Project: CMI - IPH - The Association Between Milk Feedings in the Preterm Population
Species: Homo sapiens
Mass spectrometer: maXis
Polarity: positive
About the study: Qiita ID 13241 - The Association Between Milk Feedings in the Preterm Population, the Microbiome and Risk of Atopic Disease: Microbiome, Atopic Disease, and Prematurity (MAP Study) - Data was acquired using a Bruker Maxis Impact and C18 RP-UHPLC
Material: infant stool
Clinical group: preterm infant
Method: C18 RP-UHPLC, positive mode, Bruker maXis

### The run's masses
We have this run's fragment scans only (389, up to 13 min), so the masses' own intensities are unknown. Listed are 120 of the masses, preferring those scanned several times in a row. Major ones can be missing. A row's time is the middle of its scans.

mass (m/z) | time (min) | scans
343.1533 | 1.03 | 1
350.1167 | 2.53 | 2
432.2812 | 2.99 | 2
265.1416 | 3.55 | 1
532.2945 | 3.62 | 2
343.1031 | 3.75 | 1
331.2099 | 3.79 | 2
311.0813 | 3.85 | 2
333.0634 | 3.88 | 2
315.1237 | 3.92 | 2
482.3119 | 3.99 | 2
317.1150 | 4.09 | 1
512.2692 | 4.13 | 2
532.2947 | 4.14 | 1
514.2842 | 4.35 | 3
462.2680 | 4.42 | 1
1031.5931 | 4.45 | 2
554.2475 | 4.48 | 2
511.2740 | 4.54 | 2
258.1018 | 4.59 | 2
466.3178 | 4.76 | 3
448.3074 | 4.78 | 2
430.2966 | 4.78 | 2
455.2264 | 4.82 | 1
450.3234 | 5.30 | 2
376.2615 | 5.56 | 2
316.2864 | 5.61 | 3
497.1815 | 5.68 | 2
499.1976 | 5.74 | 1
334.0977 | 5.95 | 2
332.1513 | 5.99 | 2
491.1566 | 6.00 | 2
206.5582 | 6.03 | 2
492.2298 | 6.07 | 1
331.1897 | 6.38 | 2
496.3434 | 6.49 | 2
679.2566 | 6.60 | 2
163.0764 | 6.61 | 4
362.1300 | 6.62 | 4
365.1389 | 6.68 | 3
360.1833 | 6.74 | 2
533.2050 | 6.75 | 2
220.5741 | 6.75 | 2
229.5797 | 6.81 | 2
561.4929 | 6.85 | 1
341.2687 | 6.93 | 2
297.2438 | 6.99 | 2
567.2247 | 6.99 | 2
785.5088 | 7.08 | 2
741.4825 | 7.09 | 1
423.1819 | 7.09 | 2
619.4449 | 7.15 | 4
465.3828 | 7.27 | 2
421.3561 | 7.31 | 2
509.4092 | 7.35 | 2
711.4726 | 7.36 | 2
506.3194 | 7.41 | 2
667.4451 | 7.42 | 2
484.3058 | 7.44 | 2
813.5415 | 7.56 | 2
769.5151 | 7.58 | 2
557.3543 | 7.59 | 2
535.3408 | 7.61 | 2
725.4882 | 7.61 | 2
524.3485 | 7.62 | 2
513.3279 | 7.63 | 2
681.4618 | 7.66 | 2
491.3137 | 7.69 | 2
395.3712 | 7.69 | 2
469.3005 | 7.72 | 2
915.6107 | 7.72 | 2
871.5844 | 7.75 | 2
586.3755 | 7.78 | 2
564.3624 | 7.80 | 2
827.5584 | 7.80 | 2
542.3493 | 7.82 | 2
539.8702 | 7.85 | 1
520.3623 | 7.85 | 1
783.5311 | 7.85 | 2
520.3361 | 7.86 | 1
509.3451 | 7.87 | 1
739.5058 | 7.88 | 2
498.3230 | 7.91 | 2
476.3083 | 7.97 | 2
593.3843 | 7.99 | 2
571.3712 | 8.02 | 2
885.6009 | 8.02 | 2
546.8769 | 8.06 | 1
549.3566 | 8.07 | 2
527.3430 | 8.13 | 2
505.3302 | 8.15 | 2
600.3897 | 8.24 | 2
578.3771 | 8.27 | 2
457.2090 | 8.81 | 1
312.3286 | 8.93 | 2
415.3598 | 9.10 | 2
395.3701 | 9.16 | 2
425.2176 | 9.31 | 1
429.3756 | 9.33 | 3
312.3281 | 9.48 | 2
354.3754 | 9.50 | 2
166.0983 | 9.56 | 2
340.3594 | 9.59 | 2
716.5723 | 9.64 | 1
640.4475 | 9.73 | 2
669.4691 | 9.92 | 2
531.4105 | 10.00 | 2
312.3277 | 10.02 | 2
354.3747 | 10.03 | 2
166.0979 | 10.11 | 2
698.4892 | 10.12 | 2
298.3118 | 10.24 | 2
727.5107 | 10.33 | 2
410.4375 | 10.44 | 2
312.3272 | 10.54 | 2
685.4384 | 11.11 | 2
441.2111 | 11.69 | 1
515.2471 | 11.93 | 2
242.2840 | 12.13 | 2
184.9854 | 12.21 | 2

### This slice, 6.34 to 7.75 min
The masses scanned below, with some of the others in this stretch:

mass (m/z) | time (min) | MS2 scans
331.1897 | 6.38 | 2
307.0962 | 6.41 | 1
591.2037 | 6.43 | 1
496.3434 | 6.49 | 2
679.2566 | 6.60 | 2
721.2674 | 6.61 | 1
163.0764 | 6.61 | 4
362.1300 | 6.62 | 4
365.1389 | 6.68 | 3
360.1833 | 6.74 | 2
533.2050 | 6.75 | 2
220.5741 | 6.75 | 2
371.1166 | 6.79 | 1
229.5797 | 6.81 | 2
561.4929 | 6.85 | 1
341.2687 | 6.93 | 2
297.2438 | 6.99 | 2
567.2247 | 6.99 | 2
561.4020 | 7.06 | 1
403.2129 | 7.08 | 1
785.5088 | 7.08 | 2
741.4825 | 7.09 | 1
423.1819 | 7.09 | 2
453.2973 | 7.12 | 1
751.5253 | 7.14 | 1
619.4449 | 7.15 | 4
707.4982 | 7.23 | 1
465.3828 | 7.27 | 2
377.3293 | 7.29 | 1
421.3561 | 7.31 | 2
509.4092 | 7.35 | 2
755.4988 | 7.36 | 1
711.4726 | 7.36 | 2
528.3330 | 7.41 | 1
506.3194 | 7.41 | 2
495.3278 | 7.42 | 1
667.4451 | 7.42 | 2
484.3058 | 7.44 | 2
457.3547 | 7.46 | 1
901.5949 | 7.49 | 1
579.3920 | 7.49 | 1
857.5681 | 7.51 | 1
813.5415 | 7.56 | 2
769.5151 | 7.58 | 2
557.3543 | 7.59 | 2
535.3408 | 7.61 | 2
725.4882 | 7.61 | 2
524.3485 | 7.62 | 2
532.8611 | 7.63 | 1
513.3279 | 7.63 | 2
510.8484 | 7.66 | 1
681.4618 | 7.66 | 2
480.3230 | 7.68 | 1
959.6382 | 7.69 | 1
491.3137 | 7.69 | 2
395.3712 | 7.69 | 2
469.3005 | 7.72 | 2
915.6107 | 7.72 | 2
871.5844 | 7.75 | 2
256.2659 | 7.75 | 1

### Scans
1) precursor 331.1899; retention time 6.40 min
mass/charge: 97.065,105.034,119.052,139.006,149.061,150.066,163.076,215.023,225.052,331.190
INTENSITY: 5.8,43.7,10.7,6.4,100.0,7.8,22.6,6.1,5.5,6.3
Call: Ion formula probably C18H28NaO4+. Another ion of the same compound would help confirm this.

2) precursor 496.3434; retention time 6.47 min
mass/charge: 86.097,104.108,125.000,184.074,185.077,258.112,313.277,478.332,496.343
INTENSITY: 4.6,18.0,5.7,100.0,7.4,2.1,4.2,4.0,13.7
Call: lysophosphatidylcholine; LPC 16:0; C24H50NO7P; [M+H]+.
Assigned peaks: m/z 496.343 C24H51NO7P+ (precursor) | m/z 184.074 C5H15NO4P+ | m/z 125.000 C2H6O4P+ | m/z 104.108 C5H14NO+ | m/z 86.097 C5H12N+

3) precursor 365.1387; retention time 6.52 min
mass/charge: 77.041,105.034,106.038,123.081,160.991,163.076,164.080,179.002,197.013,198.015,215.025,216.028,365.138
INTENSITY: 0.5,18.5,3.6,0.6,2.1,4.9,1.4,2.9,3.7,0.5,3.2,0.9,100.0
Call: Tentatively Di(propylene glycol) dibenzoate, CC(COCC(C)OC(=O)c1ccccc1)OC(=O)c1ccccc1 (C20H22O5, [M+Na]+). (p = 0.55).
Chance of each structure for C20H22O5 [M+Na]+: Di(propylene glycol) dibenzoate, CC(COCC(C)OC(=O)c1ccccc1)OC(=O)c1ccccc1, p=0.55 | 2-(2-benzoyloxypropoxy)propyl benzoate, CC(COC(=O)c1ccccc1)OCC(C)OC(=O)c1ccccc1, p=0.16 | 2-(1-benzoyloxypropan-2-yloxy)propyl benzoate, CC(COC(=O)c1ccccc1)OC(C)COC(=O)c1ccccc1, p=0.07 | not listed, p=0.22
Assigned peaks: m/z 365.138 C20H22NaO5+ (precursor) | m/z 163.076 C10H11O2+ | m/z 105.034 C7H5O+

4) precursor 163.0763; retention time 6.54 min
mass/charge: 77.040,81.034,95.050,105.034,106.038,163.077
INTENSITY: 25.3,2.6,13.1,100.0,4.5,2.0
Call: Ion formula probably C10H11O2+. This scan alone may not settle the call. (p = 0.88).
Chance of each structure: Benzoylacetone, CC(=O)CC(=O)c1ccccc1 as [M+H]+, p=0.28 | 2-hydroxypropyl benzoate, CC(O)COC(=O)c1ccccc1 as [M+H-H2O]+, p=0.04 | Allyl benzoate, C=CCOC(=O)c1ccccc1 as [M+H]+, p=0.03 | not listed, p=0.65
Assigned peaks: m/z 163.077 C10H11O2+ (precursor) | m/z 105.034 C7H5O+ (C3H6O lost)

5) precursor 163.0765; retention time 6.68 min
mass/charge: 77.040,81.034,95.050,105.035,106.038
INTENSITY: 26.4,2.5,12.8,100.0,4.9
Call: Composition C10H11O2+; not identified further. This scan alone may not settle the call.

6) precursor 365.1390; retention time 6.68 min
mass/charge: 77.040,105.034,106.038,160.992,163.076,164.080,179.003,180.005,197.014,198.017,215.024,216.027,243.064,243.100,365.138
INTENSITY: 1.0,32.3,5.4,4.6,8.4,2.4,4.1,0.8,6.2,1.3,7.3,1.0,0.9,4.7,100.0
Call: Tentatively Di(propylene glycol) dibenzoate, CC(COCC(C)OC(=O)c1ccccc1)OC(=O)c1ccccc1 (C20H22O5, [M+Na]+). (p = 0.55). Class: Benzene and substituted derivatives.
Chance of each structure for C20H22O5 [M+Na]+: Di(propylene glycol) dibenzoate, CC(COCC(C)OC(=O)c1ccccc1)OC(=O)c1ccccc1, p=0.55 | 2-(2-benzoyloxypropoxy)propyl benzoate, CC(COC(=O)c1ccccc1)OCC(C)OC(=O)c1ccccc1, p=0.16 | 2-(1-benzoyloxypropan-2-yloxy)propyl benzoate, CC(COC(=O)c1ccccc1)OC(C)COC(=O)c1ccccc1, p=0.07 | not listed, p=0.22
Assigned peaks: m/z 365.138 C20H22NaO5+ (precursor) | m/z 243.100 C13H16NaO3+ | m/z 163.076 C10H11O2+ | m/z 105.034 C7H5O+

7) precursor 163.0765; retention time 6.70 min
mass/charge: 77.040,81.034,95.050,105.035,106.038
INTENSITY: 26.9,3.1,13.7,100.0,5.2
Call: Composition C10H11O2+; not identified further. (p = 0.97).
Assigned peaks: m/z 105.035 C7H5O+ (C3H6O lost) | m/z 95.050 C6H7O+ (C4H4O lost)

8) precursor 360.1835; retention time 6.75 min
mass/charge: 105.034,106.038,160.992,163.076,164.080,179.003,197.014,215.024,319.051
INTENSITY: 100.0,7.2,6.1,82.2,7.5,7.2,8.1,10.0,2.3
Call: This mass peaks at the same time as that of scan 3, and the two masses fit one molecule, C20H22O5, as [M+Na]+ there and [M+NH4]+ here. Tentatively Di(propylene glycol) dibenzoate, CC(COCC(C)OC(=O)c1ccccc1)OC(=O)c1ccccc1 (C20H22O5, [M+NH4]+). (p = 0.62). Class: Benzene and substituted derivatives.
Chance of each structure for C20H22O5 [M+NH4]+: Di(propylene glycol) dibenzoate, CC(COCC(C)OC(=O)c1ccccc1)OC(=O)c1ccccc1, p=0.62 | 2-(2-benzoyloxypropoxy)propyl benzoate, CC(COC(=O)c1ccccc1)OCC(C)OC(=O)c1ccccc1, p=0.14 | 2-(1-benzoyloxypropan-2-yloxy)propyl benzoate, CC(COC(=O)c1ccccc1)OC(C)COC(=O)c1ccccc1, p=0.06 | 3-(3-benzoyloxypropoxy)propyl benzoate, O=C(OCCCOCCCOC(=O)c1ccccc1)c1ccccc1, p=0.04 | not listed, p=0.14
Assigned peaks: m/z 163.076 C10H11O2+ | m/z 105.034 C7H5O+

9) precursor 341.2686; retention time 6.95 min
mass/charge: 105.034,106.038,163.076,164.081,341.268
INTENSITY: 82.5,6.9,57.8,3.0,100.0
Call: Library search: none. Candidate ion formulas, none certain: C20H37O4+ 0.74. If right, neutral C20H36O4, [M+H]+. If C20H37O4+: assigned product ions: 163.076 C10H11O2+, 105.034 C7H5O+.

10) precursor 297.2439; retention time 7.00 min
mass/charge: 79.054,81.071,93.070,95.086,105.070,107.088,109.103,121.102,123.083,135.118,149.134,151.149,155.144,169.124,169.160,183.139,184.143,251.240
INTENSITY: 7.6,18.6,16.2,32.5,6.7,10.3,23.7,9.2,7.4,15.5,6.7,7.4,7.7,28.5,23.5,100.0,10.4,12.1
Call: Ion formula probably C18H33O3+. This scan alone may not settle the call. (p = 0.88).
Assigned peaks: m/z 183.139 C11H19O2+ | m/z 151.149 C11H19+ | m/z 121.102 C9H13+ | m/z 105.070 C8H9+ | m/z 95.086 C7H11+ | m/z 93.070 C7H9+ | m/z 81.071 C6H9+ | m/z 79.054 C6H7+

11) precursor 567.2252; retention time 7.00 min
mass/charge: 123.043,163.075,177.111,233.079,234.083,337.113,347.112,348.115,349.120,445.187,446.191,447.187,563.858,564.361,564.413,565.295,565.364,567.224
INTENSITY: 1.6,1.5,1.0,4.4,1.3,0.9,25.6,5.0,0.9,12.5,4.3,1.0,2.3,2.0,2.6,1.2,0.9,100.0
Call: Ion C29H36NaO10+, likely [M+Na]+ of C29H36O10; structure open. (p = 0.80).
Assigned peaks: m/z 567.224 C29H36NaO10+ (precursor) | m/z 445.187 C24H29O8+ | m/z 233.079 C11H14NaO4+ | m/z 177.111 C8H17O4+ | m/z 163.075 C10H11O2+

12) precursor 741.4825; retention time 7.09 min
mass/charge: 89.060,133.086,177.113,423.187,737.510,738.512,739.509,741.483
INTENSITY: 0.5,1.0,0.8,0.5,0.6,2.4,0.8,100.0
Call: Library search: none. Formula: undetermined. Small ions: 133.086 C6H13O3+, 89.060 C4H9O2+. Commonly read as 133.086 (polyethylene glycol unit), 89.060 (polyethylene glycol unit), though other structures fit.

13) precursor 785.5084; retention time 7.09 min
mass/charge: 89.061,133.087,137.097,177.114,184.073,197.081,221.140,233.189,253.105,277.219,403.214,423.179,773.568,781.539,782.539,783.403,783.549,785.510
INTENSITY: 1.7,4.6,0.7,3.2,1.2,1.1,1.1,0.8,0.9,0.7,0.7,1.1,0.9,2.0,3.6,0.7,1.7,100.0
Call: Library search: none. Formula: undetermined. Small ions: 137.097 C9H13O+, 133.087 C6H13O3+. Commonly read as 133.087 (polyethylene glycol unit), though other structures fit.

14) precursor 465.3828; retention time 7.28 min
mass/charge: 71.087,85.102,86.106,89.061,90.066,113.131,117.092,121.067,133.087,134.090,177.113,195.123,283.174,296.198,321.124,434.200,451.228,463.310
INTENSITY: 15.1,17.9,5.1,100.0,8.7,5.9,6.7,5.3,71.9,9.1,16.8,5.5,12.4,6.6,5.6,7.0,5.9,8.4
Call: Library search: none. Formula: undetermined. Small ions: 133.087 C6H13O3+, 117.092 C6H13O2+, 85.102 C6H13+. Commonly read as 133.087 (polyethylene glycol unit), though other structures fit.

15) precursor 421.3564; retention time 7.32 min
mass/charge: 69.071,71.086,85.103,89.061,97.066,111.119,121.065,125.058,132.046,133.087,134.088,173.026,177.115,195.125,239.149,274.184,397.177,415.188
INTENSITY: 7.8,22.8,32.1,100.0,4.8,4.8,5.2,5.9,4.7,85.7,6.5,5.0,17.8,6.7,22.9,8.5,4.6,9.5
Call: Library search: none. Formula: undetermined. Small ions: 133.087 C6H13O3+, 71.086 C5H11+, 69.071 C5H9+. Commonly read as 133.087 (polyethylene glycol unit), though other structures fit.

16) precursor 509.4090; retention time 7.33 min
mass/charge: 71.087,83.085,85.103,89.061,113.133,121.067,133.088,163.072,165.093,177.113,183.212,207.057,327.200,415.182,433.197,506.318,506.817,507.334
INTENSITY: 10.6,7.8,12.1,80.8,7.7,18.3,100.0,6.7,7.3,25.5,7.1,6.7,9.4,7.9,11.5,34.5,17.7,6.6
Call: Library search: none. Formula: undetermined. Small ions: 113.133 C8H17+, 83.085 C6H11+, 71.087 C5H11+.

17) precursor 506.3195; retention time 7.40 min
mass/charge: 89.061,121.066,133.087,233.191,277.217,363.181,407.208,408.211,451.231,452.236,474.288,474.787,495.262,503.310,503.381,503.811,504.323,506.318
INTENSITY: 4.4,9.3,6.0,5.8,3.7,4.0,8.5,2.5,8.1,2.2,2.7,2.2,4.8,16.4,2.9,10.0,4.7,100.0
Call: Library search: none. Formula: undetermined. Small ions: 121.066 C8H9O+, 89.061 C4H9O2+. Commonly read as 89.061 (polyethylene glycol unit), though other structures fit.

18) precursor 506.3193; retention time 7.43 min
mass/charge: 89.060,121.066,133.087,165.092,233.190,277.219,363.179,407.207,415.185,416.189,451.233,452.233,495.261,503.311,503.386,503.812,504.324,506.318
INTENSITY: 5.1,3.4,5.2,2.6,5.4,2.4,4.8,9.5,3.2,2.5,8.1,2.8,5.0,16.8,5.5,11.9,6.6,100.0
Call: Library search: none. Formula: undetermined. Small ions: 165.092 C10H13O2+, 133.087 C6H13O3+, 89.060 C4H9O2+. Commonly read as 133.087 (polyethylene glycol unit), 89.060 (polyethylene glycol unit), though other structures fit.

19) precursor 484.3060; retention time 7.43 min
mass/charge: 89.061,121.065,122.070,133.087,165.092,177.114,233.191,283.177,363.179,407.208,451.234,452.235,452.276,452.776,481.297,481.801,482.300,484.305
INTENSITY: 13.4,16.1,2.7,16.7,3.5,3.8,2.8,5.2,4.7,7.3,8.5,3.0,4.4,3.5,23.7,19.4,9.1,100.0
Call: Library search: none. Formula: undetermined. Small ions: 165.092 C10H13O2+, 133.087 C6H13O3+, 121.065 C8H9O+, 89.061 C4H9O2+. Commonly read as 133.087 (polyethylene glycol unit), 89.061 (polyethylene glycol unit), though other structures fit.

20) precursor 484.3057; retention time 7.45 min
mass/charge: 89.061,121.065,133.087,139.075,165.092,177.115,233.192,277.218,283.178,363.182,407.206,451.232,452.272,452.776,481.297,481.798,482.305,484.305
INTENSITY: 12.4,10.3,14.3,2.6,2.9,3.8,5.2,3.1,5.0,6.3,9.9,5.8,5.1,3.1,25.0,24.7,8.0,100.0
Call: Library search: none. Formula: undetermined. Small ions: 165.092 C10H13O2+, 121.065 C8H9O+.

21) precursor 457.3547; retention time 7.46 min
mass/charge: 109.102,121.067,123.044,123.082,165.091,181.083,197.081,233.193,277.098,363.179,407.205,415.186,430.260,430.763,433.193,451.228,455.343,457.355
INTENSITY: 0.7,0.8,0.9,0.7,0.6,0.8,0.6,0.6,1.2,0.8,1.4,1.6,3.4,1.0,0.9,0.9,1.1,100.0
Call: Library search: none. Formula: undetermined. Small ions: 109.102 C8H13+.

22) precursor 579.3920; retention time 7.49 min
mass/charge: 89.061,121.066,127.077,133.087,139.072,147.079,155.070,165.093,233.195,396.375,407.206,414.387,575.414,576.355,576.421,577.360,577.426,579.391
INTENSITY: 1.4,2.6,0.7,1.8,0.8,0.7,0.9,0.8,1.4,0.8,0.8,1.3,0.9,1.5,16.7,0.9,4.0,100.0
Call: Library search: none. Formula: undetermined. Small ions: 133.087 C6H13O3+, 89.061 C4H9O2+.

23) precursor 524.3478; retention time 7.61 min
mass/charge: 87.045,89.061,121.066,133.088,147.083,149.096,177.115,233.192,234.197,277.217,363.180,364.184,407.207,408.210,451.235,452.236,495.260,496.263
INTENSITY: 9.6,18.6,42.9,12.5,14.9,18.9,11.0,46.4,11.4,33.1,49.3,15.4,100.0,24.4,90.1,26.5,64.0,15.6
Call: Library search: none. Formula: undetermined. Small ions: 87.045 C4H7O2+.

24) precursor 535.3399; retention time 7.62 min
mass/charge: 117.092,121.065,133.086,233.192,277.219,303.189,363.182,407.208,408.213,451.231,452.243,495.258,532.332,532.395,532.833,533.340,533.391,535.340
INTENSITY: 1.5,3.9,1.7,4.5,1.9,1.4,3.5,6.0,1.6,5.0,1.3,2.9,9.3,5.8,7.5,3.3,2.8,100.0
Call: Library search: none. Formula: undetermined. Small ions: 133.086 C6H13O3+, 121.065 C8H9O+. Commonly read as 133.086 (polyethylene glycol unit), though other structures fit.

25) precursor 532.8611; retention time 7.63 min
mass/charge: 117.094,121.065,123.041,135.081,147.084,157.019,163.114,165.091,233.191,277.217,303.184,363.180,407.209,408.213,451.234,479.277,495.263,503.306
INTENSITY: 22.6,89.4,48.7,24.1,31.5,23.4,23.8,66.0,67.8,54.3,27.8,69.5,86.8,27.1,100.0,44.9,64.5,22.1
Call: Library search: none. Formula: undetermined. Small ions: 135.081 C9H11O+, 121.065 C8H9O+.

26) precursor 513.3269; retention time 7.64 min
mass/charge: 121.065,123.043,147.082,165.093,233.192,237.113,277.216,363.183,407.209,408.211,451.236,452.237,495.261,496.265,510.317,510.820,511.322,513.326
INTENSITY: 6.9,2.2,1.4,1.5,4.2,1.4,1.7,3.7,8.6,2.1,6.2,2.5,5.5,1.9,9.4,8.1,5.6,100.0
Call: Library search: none. Formula: undetermined. Small ions: 121.065 C8H9O+.

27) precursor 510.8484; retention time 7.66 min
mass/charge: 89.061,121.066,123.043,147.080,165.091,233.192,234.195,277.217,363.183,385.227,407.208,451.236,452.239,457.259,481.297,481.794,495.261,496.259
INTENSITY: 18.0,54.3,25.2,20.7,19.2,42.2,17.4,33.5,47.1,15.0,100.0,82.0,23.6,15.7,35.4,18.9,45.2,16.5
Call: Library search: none. Formula: undetermined. Small ions: 121.066 C8H9O+.

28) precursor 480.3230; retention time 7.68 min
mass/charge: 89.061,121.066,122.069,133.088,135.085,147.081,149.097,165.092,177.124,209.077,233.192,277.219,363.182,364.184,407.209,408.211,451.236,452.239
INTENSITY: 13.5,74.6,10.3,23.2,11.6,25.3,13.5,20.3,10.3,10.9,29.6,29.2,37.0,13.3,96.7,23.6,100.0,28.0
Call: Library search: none. Formula: undetermined. Small ions: 149.097 C10H13O+.

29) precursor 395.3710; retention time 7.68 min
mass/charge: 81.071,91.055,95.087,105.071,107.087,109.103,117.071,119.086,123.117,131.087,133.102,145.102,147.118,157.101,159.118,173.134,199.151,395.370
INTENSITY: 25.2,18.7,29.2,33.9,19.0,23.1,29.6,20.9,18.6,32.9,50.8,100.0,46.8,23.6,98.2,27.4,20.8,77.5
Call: Ion C29H47+, likely [M+H-2H2O]+ of C29H50O2; structure open. (p = 0.90). Class: Steroids and steroid derivatives.
Assigned peaks: m/z 395.370 C29H47+ (precursor) | m/z 157.101 C12H13+ | m/z 145.102 C11H13+ | m/z 133.102 C10H13+ | m/z 123.117 C9H15+ | m/z 119.086 C9H11+ | m/z 117.071 C9H9+ | m/z 107.087 C8H11+ | m/z 105.071 C8H9+ | m/z 91.055 C7H7+ | m/z 81.071 C6H9+

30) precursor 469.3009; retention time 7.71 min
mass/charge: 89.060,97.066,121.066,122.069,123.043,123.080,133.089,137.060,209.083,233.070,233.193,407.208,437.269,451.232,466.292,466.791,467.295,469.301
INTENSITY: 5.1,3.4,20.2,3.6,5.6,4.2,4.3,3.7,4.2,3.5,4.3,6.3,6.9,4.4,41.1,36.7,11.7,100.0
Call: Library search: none. Formula: undetermined. Small ions: 89.060 C4H9O2+.

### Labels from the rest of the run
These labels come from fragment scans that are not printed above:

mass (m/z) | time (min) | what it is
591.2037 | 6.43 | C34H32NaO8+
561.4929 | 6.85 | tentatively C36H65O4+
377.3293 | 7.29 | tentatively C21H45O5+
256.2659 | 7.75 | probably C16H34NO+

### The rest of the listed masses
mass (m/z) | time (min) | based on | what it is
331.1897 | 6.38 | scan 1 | tentatively C18H28NaO4+
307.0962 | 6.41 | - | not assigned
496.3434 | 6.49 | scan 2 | LPC 16:0, C24H50NO7P [M+H]+
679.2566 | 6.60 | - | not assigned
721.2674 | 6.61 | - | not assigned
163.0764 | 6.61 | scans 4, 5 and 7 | tentatively C10H11O2+
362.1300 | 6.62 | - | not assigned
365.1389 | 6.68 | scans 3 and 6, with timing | probably [M+Na]+ of the molecule that gives 360.1833 (tentatively Di(propylene glycol) dibenzoate), usually a lab contaminant
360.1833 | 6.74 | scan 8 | tentatively Di(propylene glycol) dibenzoate, C20H22O5 [M+NH4]+, usually a lab contaminant
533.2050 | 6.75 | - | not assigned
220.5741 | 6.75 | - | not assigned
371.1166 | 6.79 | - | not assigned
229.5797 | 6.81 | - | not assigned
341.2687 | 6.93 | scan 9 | not assigned
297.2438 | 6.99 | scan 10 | tentatively C18H33O3+
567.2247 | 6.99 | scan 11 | probably C29H36O10 [M+Na]+
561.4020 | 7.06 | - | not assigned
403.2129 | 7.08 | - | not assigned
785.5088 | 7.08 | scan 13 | not assigned
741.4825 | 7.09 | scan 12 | not assigned
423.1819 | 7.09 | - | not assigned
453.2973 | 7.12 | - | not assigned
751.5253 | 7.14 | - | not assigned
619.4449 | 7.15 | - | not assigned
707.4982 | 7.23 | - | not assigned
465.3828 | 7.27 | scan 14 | not assigned
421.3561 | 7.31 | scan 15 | not assigned
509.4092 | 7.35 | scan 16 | not assigned
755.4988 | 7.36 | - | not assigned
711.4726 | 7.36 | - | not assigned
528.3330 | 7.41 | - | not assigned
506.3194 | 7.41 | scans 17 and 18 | not assigned
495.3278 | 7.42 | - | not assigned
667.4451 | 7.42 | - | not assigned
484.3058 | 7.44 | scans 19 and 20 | not assigned
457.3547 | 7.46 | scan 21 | not assigned
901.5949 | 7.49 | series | probably an ethoxylated polymer, in a series 44.026 Da apart in neutral mass
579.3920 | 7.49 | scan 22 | not assigned
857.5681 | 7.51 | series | probably an ethoxylated polymer, in a series 44.026 Da apart in neutral mass
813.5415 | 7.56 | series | probably an ethoxylated polymer, in a series 44.026 Da apart in neutral mass
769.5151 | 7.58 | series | probably an ethoxylated polymer, in a series 44.026 Da apart in neutral mass
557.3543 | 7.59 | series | probably an ethoxylated polymer, in a series 44.026 Da apart in neutral mass
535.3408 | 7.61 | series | probably an ethoxylated polymer, in a series 44.026 Da apart in neutral mass
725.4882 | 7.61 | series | probably an ethoxylated polymer, in a series 44.026 Da apart in neutral mass
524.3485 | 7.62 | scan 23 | not assigned
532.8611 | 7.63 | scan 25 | not assigned
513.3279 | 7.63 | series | probably an ethoxylated polymer, in a series 44.026 Da apart in neutral mass
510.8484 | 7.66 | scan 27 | not assigned
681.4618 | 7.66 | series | probably an ethoxylated polymer, in a series 44.026 Da apart in neutral mass
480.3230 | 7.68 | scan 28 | not assigned
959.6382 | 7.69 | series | probably an ethoxylated polymer, in a series 44.026 Da apart in neutral mass
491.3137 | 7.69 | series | probably an ethoxylated polymer, in a series 44.026 Da apart in neutral mass
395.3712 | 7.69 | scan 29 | probably C29H50O2 [M+H-2H2O]+
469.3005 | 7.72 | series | probably an ethoxylated polymer, in a series 44.026 Da apart in neutral mass
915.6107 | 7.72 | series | probably an ethoxylated polymer, in a series 44.026 Da apart in neutral mass
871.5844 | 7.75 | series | probably an ethoxylated polymer, in a series 44.026 Da apart in neutral mass

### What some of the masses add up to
- At 6.74 min, 2 masses probably come from one molecule, tentatively Di(propylene glycol) dibenzoate (C20H22O5), usually a lab contaminant: 360.1833 [M+NH4]+ and 365.1389 [M+Na]+.